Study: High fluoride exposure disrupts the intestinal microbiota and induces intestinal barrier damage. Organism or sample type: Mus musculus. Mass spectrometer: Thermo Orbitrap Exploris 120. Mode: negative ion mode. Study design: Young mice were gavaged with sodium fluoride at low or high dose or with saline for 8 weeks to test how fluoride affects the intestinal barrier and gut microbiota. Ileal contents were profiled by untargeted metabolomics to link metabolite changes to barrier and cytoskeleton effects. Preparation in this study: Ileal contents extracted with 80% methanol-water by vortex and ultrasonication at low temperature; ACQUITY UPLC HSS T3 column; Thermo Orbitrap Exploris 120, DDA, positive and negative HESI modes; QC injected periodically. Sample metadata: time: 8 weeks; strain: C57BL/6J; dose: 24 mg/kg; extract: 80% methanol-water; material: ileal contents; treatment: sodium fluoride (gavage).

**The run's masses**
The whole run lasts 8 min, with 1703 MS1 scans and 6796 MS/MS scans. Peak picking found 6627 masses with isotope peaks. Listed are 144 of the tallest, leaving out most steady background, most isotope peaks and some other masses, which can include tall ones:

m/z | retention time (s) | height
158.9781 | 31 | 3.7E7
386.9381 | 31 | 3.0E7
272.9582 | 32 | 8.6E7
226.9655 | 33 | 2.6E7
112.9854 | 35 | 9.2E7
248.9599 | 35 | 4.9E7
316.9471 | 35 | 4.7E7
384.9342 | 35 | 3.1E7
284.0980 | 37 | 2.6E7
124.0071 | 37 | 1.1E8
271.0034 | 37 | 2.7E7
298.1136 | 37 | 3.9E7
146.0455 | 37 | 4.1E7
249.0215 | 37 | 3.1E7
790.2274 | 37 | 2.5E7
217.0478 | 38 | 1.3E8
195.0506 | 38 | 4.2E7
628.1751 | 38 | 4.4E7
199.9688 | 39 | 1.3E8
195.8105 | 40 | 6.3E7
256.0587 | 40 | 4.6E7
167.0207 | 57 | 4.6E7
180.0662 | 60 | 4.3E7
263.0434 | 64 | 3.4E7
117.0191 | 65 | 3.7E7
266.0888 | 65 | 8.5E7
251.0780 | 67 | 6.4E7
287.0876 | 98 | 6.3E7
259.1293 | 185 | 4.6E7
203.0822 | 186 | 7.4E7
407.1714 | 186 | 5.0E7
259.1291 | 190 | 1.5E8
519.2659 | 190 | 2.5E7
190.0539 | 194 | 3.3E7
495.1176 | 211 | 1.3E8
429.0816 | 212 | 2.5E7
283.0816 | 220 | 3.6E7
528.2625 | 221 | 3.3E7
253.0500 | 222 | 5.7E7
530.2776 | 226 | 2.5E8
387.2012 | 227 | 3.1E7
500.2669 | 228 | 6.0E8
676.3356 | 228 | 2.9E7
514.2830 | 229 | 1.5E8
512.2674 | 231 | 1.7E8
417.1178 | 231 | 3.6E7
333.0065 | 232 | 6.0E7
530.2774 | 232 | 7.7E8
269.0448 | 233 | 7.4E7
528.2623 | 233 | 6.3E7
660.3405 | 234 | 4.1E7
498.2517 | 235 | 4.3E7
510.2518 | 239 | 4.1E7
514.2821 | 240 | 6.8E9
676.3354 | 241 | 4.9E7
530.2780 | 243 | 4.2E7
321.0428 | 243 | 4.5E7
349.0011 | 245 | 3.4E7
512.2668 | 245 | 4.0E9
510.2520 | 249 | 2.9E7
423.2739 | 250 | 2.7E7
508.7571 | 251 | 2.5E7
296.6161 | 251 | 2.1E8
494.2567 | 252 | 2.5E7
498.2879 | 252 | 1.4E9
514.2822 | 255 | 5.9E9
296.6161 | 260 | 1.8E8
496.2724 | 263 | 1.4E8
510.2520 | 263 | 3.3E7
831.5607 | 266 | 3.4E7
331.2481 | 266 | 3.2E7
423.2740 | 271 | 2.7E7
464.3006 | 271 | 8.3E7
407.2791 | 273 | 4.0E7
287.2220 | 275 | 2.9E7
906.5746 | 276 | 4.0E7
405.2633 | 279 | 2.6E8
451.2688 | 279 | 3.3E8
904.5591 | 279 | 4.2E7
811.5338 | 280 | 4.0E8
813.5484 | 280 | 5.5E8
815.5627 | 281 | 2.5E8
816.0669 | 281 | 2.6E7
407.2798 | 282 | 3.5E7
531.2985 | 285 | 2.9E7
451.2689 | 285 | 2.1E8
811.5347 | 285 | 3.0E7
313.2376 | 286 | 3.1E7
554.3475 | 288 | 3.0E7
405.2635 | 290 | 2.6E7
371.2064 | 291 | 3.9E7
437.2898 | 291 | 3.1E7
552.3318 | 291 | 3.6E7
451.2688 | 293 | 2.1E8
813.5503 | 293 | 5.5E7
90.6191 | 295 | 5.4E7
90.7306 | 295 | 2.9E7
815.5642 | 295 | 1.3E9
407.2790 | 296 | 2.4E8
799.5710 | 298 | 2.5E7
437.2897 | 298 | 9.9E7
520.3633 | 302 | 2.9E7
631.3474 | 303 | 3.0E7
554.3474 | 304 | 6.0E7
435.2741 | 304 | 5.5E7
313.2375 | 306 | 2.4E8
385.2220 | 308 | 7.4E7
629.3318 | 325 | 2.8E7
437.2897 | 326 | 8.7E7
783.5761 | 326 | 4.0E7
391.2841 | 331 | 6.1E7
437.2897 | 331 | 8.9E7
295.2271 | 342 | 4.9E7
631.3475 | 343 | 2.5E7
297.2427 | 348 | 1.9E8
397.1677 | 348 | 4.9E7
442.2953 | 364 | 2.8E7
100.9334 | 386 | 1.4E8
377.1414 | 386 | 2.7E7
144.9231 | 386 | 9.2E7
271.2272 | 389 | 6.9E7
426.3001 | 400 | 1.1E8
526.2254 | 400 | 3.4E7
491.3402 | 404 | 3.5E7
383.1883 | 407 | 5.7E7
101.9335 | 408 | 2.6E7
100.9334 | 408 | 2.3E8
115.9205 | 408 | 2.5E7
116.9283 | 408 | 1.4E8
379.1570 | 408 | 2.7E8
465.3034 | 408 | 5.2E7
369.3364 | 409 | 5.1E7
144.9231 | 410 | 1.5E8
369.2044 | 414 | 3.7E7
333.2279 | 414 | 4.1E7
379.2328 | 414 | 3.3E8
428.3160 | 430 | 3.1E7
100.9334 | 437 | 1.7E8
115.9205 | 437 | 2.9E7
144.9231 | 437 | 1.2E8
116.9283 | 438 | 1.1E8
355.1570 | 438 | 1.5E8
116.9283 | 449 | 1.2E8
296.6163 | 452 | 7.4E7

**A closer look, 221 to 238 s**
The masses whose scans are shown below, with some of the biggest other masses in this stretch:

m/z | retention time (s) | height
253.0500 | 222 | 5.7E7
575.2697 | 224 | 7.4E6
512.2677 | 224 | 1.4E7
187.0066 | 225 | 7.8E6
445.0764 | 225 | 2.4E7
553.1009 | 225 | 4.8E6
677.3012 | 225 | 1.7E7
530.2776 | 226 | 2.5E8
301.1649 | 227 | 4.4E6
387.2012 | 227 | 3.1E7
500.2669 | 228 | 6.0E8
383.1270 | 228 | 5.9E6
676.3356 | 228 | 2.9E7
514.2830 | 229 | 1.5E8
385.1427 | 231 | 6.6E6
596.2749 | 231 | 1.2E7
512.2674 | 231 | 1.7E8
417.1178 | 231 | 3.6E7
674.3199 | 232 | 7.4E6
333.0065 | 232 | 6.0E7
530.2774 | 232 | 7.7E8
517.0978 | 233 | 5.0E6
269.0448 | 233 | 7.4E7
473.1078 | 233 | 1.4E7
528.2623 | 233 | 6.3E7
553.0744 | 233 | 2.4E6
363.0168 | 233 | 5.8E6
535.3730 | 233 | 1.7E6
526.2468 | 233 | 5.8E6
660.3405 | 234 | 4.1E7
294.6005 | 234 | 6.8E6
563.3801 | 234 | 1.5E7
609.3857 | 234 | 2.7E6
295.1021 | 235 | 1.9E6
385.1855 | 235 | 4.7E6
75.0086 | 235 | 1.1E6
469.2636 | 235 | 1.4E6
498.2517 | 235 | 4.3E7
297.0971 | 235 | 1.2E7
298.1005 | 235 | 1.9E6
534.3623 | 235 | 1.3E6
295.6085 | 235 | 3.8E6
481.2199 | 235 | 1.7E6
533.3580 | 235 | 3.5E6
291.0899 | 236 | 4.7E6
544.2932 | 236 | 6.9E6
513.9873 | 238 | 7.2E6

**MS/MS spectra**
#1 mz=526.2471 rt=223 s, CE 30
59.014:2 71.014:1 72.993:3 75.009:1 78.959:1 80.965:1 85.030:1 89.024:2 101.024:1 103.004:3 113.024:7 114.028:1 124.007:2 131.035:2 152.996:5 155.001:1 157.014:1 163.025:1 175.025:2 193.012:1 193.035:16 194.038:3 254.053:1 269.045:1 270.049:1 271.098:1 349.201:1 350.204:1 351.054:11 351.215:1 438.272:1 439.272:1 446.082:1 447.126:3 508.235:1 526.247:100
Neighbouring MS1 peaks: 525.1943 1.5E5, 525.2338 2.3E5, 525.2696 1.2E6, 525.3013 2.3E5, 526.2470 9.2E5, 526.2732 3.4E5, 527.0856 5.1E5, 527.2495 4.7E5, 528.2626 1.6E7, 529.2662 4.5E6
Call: Best ion formula, uncertain: C26H40NO8S-. The call may need more than this one scan. (p = 0.80).
Peak formulas, by exact mass:
- 526.247 C26H40NO8S- precursor
- 508.235 C26H38NO7S- (H2O lost)
- 351.215 C24H31S-
- 271.098 C16H15O4-
- 269.045 C15H9O5-
- 193.035 C6H9O7-
- 175.025 C6H7O6-
- 157.014 C6H5O5-
- 131.035 C5H7O4-
- 124.007 C2H6NO3S-
- 113.024 C5H5O3-
- 103.004 C3H3O4-
- 101.024 C4H5O3-
- 89.024 C3H5O3-
- 85.030 C4H5O2-
- 80.965 HO3S-
- 72.993 C2HO3-
- 71.014 C3H3O2-
- 59.014 C2H3O2-

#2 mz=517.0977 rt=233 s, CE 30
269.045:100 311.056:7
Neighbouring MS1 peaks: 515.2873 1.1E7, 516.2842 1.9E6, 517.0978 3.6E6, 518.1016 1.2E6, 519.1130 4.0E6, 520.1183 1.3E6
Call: Likely O=C(O)CC(=O)OCC1OC(Oc2cc(O)c3c(=O)cc(-c4ccc(O)cc4)oc3c2)C(O)C(O)C1O or a close isomer (C24H22O13, [M-H]-). (p = 0.87).
Peak formulas, by exact mass:
- 311.056 C17H11O6-
- 269.045 C15H9O5-

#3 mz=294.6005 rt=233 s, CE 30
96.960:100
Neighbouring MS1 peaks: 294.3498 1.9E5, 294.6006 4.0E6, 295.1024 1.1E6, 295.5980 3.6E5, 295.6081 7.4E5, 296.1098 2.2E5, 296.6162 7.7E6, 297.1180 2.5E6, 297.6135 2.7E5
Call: Reads as multiply charged ion. This ion alone may not settle the call. (p = 0.90)

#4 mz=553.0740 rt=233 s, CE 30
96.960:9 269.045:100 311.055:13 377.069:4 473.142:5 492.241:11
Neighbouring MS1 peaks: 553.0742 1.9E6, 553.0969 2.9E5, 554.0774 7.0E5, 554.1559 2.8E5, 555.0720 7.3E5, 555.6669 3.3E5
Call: Elutes with scan 2, and together they fit one molecule, C24H22O13, as [M-H]- there and [M+Cl]- here. From this scan alone: [M+Cl]- of C24H22O13; a weak lead is Malonylgenistin, O=C(O)CC(=O)OCC1OC(Oc2cc(O)c3c(=O)c(-c4ccc(O)cc4)coc3c2)C(O)C(O)C1O or something close to it. (p = 0.52). Likely class: Isoflavonoids.
Peak formulas, by exact mass:
- 311.055 C17H11O6-
- 269.045 C15H9O5-
Candidates for C24H22O13 [M+Cl]-, with the chance of each:
- Malonylgenistin, O=C(O)CC(=O)OCC1OC(Oc2cc(O)c3c(=O)c(-c4ccc(O)cc4)coc3c2)C(O)C(O)C1O, p=25%
- O=C(O)CC(=O)OCC1OC(Oc2ccc(-c3coc4cc(O)cc(O)c4c3=O)cc2)C(O)C(O)C1O, p=3%
- other, p=72%

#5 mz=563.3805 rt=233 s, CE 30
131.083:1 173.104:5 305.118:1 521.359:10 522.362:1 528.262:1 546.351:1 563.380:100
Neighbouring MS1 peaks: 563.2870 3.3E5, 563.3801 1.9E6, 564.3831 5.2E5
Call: Likely Arg-CA, CC(CCC(=O)NC(CCCNC(=N)N)C(=O)O)C1CCC2C3C(O)CC4CC(O)CCC4(C)C3CC(O)C12C or a close isomer (C30H52N4O6, [M-H]-). (p = 0.88). Likely class: Steroids and steroid derivatives.
Peak formulas, by exact mass:
- 563.380 C30H51N4O6- precursor
- 521.359 C29H49N2O6- (CH2N2 lost)
- 305.118 C20H17O3-
- 173.104 C6H13N4O2-
- 131.083 C5H11N2O2-

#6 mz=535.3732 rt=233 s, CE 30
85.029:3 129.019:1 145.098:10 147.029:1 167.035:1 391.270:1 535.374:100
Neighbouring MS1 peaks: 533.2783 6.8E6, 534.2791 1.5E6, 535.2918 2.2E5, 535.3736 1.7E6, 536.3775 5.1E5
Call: C30H51N2O6-; most likely C30H52N2O6 as [M-H]-. No structure assigned. This scan alone may not settle the call. (p = 0.71).
Peak formulas, by exact mass:
- 535.374 C30H51N2O6- precursor
- 167.035 C8H7O4-
- 147.029 C5H7O5-
- 145.098 C6H13N2O2-
- 129.019 C5H5O4-
- 85.029 C4H5O2-
Candidates for C30H52N2O6 [M-H]-, with the chance of each:
- CC(CCC(=O)NCCCCC(N)C(=O)O)C1CCC2C3C(O)CC4CC(O)CCC4(C)C3CC(O)C12C (in silico), p=9%
- Lys-CA, CC(CCC(=O)NC(CCCCN)C(=O)O)C1CCC2C3C(O)CC4CC(O)CCC4(C)C3CC(O)C12C, p=8%
- other, p=83%

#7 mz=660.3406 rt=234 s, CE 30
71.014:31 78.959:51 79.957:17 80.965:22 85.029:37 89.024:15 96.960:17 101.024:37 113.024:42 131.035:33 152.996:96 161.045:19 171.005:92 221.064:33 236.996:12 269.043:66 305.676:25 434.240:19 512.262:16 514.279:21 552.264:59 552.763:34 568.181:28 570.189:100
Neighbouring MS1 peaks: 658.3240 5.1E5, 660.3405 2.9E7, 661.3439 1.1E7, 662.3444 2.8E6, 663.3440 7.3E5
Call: No annotation.

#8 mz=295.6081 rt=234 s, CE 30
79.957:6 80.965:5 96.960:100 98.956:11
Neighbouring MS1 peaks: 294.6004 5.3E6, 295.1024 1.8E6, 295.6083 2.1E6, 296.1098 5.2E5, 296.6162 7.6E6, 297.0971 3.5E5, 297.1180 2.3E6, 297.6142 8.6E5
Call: Reads as inorganic or metal-containing ion. (p = 0.80) The spectrum may be mixed.

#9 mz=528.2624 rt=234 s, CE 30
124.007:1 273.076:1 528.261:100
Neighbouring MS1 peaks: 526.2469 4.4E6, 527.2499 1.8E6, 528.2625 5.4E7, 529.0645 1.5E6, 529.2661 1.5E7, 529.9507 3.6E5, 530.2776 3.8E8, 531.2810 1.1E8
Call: Best ion formula, uncertain: C26H42NO8S-. This scan alone may not settle the call. (p = 0.82).
Peak formulas, by exact mass:
- 528.261 C26H42NO8S- precursor
- 273.076 C15H13O5-
- 124.007 C2H6NO3S-
Candidates for C26H43NO8S [M-H]-, with the chance of each:
- CC(C=CC(=O)NCCS(=O)(=O)O)C1CCC2C3C(O)C(O)C4CC(O)CCC4(C)C3CC(O)C12C, p=19%
- CC(CCC(=O)NCCS(=O)(=O)O)C1CCC2C3C(O)C(O)C4CC(=O)CCC4(C)C3CC(O)C12C, p=3%
- other, p=78%

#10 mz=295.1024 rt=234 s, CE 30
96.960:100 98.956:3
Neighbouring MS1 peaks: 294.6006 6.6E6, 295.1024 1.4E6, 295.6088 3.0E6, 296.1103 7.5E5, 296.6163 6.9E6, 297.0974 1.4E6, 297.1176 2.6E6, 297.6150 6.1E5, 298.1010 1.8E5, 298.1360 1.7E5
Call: Reads as inorganic or metal-containing ion. (p = 0.80) The spectrum may be mixed.

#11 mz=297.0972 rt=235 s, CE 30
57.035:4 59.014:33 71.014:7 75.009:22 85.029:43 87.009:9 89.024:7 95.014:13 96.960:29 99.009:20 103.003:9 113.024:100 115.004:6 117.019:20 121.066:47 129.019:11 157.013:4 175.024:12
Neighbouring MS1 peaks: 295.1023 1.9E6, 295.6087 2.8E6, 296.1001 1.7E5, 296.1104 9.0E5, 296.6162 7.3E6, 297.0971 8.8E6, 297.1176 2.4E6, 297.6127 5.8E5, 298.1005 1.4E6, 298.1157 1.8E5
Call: [M-H]- of C14H18O7; a weak lead is Cc1ccc(OC2OC(C(=O)O)C(O)C(O)C2O)cc1C or something close to it. (p = 0.51) Likely class: Organooxygen compounds. The spectrum may be mixed.
Peak formulas, by exact mass:
- 175.024 C6H7O6-
- 157.013 C6H5O5-
- 129.019 C5H5O4-
- 121.066 C8H9O-
- 117.019 C4H5O4-
- 115.004 C4H3O4-
- 113.024 C5H5O3-
- 103.003 C3H3O4-
- 99.009 C4H3O3-
- 95.014 C5H3O2-
- 89.024 C3H5O3-
- 87.009 C3H3O3-
- 85.029 C4H5O2-
- 75.009 C2H3O3-
- 71.014 C3H3O2-
- 59.014 C2H3O2-
- 57.035 C3H5O-

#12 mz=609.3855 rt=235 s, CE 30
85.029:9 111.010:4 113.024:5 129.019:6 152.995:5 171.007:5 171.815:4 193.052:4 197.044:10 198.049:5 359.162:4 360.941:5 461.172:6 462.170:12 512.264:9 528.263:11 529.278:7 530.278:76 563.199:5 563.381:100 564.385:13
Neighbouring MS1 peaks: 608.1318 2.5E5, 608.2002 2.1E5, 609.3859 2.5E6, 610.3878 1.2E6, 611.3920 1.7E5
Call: Comes out with scan 5, and the two masses fit one molecule, C30H52N4O6, as [M-H]- there and [M+HCOO]- here. So this ion is probably C31H53N4O8-.

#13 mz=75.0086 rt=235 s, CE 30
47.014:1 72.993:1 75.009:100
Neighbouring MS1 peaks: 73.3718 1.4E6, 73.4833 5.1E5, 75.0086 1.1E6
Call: The ion is C2H3O3-. This scan alone may not settle the call.

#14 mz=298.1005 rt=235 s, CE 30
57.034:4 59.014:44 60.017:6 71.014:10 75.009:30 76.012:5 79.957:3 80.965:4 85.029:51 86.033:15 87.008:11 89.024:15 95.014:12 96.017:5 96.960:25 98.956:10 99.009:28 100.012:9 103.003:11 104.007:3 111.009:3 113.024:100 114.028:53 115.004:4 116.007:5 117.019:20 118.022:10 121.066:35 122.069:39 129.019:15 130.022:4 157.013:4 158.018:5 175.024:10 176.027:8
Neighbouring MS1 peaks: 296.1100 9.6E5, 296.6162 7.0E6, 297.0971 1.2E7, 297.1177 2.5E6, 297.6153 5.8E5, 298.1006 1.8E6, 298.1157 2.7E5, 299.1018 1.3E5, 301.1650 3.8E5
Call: [M-H]- of C14H18O7; a weak lead is Cc1ccc(OC2OC(C(=O)O)C(O)C(O)C2O)cc1C or something close to it. (p = 0.50) Likely class: Organooxygen compounds. What was isolated is the M+1 isotope of that ion.

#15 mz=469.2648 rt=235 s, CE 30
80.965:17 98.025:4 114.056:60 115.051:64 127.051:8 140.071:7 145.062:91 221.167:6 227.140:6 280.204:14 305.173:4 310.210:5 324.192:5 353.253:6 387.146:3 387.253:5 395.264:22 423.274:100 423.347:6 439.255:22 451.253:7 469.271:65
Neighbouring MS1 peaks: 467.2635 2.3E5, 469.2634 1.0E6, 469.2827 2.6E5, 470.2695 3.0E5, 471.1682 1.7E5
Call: Losses from the precursor: CH2O to 439.255, C2H2O3 to 395.264. Ranked ion formulas (unconfirmed): C22H37N4O7- 0.18.

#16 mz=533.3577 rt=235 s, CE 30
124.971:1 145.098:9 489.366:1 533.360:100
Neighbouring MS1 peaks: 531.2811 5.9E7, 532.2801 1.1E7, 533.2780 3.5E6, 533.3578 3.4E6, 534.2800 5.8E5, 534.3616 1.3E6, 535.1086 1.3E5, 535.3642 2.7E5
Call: C30H49N2O6-; most likely C30H50N2O6 as [M-H]-. No structure assigned. This scan alone may not settle the call. (p = 0.91) The spectrum may be mixed.
Peak formulas, by exact mass:
- 533.360 C30H49N2O6- precursor
- 145.098 C6H13N2O2-
Candidates for C30H50N2O6 [M-H]-, with the chance of each:
- CC(CCC(=O)NC(CCCCN)C(=O)O)C1CCC2C3C(O)CC4CC(O)CCC4(C)C3CC(=O)C12C (in silico), p=8%
- CC(CCC(=O)NC(CCCCN)C(=O)O)C1CCC2C3C(=O)C(O)C4CC(O)CCC4(C)C3CCC12C (in silico), p=5%
- other, p=87%

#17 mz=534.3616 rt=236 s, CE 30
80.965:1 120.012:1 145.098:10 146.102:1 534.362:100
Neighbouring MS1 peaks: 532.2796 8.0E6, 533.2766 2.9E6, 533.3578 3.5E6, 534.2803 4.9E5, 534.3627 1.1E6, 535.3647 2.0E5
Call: C30H49N2O6-; most likely C30H50N2O6 as [M-H]-. No structure assigned. What was isolated is the M+1 isotope of that ion. (p = 0.91)

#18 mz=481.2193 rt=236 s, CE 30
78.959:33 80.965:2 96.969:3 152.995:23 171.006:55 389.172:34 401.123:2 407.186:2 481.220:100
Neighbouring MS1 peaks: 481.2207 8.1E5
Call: C21H38O10P-; most likely C21H39O10P as [M-H]-. No structure assigned. (p = 0.76). Likely class: Glycerophospholipids.
Peak formulas, by exact mass:
- 481.220 C21H38O10P- precursor
- 389.172 C18H30O7P- (C3H8O3 lost)
- 171.006 C3H8O6P-
- 152.995 C3H6O5P-
- 96.969 H2O4P-
- 78.959 O3P-

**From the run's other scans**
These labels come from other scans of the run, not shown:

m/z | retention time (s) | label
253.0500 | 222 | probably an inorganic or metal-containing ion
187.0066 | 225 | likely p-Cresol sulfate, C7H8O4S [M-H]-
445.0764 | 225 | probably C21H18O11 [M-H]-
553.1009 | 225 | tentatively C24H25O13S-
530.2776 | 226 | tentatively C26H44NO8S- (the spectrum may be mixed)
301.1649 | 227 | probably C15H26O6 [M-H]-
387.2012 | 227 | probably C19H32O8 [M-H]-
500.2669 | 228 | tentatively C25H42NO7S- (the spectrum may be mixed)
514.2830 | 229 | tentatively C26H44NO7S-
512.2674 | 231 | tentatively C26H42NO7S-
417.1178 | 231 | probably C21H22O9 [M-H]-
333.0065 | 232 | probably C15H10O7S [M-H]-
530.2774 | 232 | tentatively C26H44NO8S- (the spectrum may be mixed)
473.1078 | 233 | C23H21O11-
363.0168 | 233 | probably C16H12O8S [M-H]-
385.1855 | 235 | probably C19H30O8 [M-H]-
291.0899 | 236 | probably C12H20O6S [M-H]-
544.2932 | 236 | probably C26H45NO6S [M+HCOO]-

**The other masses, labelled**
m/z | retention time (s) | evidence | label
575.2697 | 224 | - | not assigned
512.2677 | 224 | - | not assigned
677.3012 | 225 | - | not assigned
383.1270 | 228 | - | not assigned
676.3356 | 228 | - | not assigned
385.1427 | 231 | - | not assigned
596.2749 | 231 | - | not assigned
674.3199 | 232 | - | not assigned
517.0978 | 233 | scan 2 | likely O=C(O)CC(=O)OCC1OC(Oc2cc(O)c3c(=O)cc(-c4ccc(O)cc4)oc3c2)C(O)C(O)C1O or an isomer, C24H22O13 [M-H]-
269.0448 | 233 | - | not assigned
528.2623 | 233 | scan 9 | tentatively C26H42NO8S-
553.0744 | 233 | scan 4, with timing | tentatively Malonylgenistin or an isomer, C24H22O13 [M+Cl]-, though it may just be [M+Cl]- of the molecule that gives 517.0978 (C24H22O13)
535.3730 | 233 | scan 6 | probably C30H52N2O6 [M-H]-
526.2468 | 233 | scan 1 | tentatively C26H40NO8S-
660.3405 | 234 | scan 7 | not assigned
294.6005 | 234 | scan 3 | probably a multiply charged ion
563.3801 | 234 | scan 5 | likely Arg-CA or an isomer, C30H52N4O6 [M-H]-
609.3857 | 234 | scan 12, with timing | probably [M+HCOO]- of the molecule that gives 563.3801 (likely Arg-CA or an isomer)
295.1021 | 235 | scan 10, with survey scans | probably an isotope peak of 294.6005
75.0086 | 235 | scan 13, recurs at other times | probably C2H3O3- (perhaps background, or a peak's tail)
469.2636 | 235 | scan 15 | not assigned
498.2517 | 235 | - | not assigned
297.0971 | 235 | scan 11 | tentatively Cc1ccc(OC2OC(C(=O)O)C(O)C(O)C2O)cc1C or an isomer, C14H18O7 [M-H]- (the spectrum may be mixed)
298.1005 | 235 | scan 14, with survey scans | probably an isotope peak of 297.0971
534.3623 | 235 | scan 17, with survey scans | probably an isotope peak of 533.3580
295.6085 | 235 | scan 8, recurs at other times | probably an inorganic or metal-containing ion (perhaps background, or a peak's tail)
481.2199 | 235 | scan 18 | probably C21H39O10P [M-H]-
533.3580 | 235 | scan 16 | probably C30H50N2O6 [M-H]- (the spectrum may be mixed)
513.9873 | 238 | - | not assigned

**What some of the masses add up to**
- At 234 s, 2 masses probably come from one molecule, likely Arg-CA or an isomer (C30H52N4O6): 563.3801 [M-H]- and 609.3857 [M+HCOO]-.